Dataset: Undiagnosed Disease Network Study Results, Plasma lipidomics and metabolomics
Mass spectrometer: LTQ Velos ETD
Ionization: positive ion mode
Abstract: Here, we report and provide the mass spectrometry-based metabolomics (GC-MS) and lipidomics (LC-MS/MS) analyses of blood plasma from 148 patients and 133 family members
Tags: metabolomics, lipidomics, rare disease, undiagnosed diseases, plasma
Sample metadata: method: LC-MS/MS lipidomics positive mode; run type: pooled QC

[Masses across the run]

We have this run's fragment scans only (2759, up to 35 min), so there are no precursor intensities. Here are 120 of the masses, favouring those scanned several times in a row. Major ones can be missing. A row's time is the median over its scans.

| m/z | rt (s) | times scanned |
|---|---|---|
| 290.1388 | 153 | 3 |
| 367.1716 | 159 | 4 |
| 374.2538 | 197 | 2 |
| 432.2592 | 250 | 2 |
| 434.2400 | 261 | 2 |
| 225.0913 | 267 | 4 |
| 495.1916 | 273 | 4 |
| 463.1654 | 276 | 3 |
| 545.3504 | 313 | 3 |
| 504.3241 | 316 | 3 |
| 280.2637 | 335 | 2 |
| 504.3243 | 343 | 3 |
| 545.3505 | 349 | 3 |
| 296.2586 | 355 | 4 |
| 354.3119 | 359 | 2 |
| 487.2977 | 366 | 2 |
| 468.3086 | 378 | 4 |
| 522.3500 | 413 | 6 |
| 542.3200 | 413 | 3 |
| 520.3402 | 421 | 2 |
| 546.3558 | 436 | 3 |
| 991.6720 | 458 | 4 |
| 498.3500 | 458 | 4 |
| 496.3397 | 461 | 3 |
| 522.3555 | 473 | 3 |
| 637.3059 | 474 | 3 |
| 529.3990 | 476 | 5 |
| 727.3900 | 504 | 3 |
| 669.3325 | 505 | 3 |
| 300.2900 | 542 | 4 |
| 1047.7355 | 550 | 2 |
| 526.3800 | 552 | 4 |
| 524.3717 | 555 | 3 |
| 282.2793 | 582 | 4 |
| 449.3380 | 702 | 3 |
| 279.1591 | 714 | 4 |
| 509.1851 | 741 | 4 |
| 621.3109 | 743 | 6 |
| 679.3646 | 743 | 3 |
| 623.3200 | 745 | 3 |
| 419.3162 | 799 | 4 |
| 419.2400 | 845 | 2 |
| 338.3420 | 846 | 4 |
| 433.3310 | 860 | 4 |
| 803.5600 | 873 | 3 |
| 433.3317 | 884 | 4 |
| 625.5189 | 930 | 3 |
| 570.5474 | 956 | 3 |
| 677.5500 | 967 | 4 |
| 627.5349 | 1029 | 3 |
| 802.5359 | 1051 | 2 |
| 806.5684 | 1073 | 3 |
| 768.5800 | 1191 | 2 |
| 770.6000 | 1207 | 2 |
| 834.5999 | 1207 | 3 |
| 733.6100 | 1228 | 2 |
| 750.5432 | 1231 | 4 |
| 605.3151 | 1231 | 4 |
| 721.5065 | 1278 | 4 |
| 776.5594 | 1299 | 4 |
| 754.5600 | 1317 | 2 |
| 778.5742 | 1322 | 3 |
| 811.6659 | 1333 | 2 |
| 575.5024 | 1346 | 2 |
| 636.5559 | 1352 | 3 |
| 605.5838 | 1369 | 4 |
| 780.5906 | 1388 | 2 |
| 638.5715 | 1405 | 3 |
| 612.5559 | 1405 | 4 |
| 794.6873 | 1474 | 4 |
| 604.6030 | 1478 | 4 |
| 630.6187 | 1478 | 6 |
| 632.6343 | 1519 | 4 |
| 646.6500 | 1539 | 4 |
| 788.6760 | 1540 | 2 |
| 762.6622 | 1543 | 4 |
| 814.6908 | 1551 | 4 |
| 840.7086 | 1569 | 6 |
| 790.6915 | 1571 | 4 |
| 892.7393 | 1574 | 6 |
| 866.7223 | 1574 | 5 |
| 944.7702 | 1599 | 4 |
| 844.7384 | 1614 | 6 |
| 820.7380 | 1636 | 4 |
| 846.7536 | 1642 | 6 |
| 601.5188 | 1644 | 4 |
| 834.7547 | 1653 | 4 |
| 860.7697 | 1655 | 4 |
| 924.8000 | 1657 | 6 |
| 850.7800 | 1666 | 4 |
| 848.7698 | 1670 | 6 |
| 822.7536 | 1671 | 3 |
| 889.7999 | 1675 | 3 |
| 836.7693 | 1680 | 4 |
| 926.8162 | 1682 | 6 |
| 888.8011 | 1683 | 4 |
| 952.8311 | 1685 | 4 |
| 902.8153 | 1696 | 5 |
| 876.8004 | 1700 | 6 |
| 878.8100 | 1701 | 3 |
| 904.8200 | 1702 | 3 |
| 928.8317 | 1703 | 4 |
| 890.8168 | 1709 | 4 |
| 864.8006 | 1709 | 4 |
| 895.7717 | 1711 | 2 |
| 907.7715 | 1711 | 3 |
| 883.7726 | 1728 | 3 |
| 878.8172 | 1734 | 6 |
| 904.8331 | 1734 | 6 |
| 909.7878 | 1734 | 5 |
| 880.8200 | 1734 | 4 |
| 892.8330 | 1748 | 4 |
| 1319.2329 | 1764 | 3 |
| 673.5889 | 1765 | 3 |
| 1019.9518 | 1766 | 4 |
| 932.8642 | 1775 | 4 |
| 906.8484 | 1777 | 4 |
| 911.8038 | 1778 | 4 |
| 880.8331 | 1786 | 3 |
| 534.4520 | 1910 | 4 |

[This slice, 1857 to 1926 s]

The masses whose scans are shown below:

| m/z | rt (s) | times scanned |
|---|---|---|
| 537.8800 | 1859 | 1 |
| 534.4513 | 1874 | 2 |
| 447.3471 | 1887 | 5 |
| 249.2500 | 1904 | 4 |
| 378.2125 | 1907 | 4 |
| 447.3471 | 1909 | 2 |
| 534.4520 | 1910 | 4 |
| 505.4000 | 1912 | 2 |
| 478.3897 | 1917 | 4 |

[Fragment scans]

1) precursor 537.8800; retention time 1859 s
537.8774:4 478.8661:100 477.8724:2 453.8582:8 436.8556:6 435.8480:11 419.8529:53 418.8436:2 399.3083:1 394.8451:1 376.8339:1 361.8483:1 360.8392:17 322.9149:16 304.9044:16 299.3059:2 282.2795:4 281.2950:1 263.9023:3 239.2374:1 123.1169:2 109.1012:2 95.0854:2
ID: Reads as inorganic or metal-containing ion. Confidence 0.80.

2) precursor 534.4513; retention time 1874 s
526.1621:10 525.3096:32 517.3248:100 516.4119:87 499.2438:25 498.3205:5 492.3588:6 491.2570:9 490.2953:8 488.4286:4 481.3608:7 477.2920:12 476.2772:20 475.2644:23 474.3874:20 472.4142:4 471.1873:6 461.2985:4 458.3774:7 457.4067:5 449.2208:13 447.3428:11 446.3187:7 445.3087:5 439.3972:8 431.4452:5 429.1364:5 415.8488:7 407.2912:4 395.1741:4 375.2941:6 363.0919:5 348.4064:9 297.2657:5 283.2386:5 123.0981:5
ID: Tentative composition C33H60NO4+.

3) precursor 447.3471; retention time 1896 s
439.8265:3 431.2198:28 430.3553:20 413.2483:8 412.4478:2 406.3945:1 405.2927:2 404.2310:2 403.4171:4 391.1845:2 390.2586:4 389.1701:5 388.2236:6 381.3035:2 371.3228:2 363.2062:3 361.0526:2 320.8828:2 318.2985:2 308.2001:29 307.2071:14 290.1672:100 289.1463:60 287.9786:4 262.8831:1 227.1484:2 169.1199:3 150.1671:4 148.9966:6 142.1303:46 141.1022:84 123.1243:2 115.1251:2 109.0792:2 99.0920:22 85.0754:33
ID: Tentative composition C28H47O4+. This scan alone may not settle the call. Much of the strong signal is not assigned to this ion.

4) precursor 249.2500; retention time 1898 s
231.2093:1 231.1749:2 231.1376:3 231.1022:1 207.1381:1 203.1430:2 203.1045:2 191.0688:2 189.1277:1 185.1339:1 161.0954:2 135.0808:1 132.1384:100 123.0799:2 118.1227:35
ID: Not annotated.

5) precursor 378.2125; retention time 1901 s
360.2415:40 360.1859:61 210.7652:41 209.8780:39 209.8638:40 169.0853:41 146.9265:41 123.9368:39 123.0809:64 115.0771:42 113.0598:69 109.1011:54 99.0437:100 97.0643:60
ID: Tentative composition C17H32NO8+. This scan alone may not settle the call. Confidence 0.74.
Peak assignments: m/z 169.0853 C9H13O3+ | m/z 123.0809 C8H11O+ | m/z 113.0598 C6H9O2+ | m/z 109.1011 C8H13+ | m/z 99.0437 C5H7O2+ | m/z 97.0643 C6H9O+

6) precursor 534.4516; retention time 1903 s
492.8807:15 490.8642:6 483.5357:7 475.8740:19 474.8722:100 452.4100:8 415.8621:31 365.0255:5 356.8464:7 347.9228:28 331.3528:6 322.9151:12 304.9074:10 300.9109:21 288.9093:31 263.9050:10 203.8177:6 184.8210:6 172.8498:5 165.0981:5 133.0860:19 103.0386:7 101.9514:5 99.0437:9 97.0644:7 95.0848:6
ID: Tentative composition C33H60NO4+. This scan alone may not settle the call. Much of the strong signal is not assigned to this ion.

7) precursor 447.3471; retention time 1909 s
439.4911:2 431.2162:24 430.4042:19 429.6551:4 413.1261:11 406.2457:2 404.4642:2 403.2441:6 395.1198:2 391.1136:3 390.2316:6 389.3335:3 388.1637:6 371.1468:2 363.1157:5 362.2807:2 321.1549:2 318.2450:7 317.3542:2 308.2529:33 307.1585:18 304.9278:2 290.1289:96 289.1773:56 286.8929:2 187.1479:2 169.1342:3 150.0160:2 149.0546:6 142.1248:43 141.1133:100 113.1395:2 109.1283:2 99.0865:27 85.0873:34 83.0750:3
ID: Tentative composition C28H47O4+. This scan alone may not settle the call. Much of the strong signal is not assigned to this ion.

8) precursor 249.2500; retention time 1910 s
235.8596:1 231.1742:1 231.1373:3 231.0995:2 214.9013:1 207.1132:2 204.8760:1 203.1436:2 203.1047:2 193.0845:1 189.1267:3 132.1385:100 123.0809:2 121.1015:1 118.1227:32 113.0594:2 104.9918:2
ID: No annotation.

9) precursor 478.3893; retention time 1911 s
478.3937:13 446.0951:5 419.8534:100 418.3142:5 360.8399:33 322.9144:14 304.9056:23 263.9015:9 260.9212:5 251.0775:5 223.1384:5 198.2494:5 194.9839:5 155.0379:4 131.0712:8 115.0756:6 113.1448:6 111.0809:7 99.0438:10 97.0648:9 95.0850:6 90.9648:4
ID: Tentative composition C29H52NO4+. This scan alone may not settle the call. Much of the strong signal is not assigned to this ion.

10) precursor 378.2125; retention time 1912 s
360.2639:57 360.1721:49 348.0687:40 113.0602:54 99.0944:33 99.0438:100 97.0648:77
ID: Tentative composition C17H32NO8+. This scan alone may not settle the call. Confidence 0.74.
Peak assignments: m/z 113.0602 C6H9O2+ | m/z 99.0438 C5H7O2+ | m/z 97.0648 C6H9O+

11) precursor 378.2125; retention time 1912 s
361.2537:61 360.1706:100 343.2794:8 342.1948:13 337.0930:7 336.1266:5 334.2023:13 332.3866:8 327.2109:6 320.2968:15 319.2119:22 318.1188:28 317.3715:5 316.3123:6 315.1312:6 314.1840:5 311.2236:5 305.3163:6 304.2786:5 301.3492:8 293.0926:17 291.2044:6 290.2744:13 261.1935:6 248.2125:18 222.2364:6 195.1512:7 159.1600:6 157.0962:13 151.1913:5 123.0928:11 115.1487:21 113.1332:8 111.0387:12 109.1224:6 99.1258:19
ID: Tentative composition C17H32NO8+. This scan alone may not settle the call.

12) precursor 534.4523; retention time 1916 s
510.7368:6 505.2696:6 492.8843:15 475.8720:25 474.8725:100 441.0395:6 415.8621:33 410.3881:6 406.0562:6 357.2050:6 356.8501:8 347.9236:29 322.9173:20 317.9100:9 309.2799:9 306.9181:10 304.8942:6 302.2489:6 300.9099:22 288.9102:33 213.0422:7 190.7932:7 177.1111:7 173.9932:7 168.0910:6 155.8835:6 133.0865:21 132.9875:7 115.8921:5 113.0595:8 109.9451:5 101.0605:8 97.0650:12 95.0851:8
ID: Tentative composition C33H60NO4+. This scan alone may not settle the call. Much of the strong signal is not assigned to this ion.

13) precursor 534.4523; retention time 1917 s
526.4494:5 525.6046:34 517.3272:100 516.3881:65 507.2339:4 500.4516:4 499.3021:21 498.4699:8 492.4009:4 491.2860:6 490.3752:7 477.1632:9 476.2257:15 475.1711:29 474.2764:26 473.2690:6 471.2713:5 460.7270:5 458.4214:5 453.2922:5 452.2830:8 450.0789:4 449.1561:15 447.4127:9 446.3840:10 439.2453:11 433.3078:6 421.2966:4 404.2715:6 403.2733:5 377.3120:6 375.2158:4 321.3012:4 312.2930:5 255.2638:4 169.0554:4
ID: Tentative composition C33H60NO4+. This scan alone may not settle the call.

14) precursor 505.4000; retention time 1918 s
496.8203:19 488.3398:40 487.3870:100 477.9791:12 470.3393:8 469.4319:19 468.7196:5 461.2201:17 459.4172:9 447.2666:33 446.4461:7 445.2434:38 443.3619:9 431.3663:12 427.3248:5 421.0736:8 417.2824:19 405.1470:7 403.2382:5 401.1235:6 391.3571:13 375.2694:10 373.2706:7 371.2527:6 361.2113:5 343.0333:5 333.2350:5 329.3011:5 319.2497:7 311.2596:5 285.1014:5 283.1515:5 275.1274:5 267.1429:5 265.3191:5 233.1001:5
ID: Tentative composition C30H53N2O4+. This scan alone may not settle the call.

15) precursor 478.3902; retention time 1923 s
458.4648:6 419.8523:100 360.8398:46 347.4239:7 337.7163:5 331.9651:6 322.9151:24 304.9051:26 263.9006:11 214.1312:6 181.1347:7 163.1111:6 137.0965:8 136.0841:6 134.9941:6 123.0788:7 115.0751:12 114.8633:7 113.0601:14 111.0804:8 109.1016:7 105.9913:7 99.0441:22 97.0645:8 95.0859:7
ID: Tentative composition C29H52NO4+. This scan alone may not settle the call.

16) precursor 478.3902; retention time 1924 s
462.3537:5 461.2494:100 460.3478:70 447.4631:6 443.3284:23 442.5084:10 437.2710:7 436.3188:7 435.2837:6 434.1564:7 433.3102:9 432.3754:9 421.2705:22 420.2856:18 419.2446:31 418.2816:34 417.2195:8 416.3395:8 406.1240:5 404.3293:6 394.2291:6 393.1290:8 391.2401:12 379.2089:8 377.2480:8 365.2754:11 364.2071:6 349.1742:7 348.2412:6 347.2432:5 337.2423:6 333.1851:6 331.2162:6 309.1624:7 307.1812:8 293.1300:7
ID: Tentative composition C29H52NO4+. This scan alone may not settle the call.

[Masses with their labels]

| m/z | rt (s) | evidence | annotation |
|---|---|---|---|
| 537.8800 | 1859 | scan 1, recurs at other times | probably an inorganic or metal-containing ion (perhaps background, or a peak's tail) |
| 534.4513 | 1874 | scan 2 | tentatively C33H60NO4+ |
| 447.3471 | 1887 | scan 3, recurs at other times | tentatively C28H47O4+ (the spectrum may be mixed) (perhaps background, or a peak's tail) |
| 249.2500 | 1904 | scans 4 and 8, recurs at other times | unassigned (perhaps background, or a peak's tail) |
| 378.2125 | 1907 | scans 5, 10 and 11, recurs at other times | tentatively C17H32NO8+ (perhaps background, or a peak's tail) |
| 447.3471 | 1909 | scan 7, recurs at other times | tentatively C28H47O4+ (the spectrum may be mixed) (perhaps background, or a peak's tail) |
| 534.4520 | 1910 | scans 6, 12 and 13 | tentatively C33H60NO4+ (the spectrum may be mixed) |
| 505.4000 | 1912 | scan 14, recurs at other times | tentatively C30H53N2O4+ (perhaps background, or a peak's tail) |
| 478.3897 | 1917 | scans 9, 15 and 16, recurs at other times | tentatively C29H52NO4+ (the spectrum may be mixed) (perhaps background, or a peak's tail) |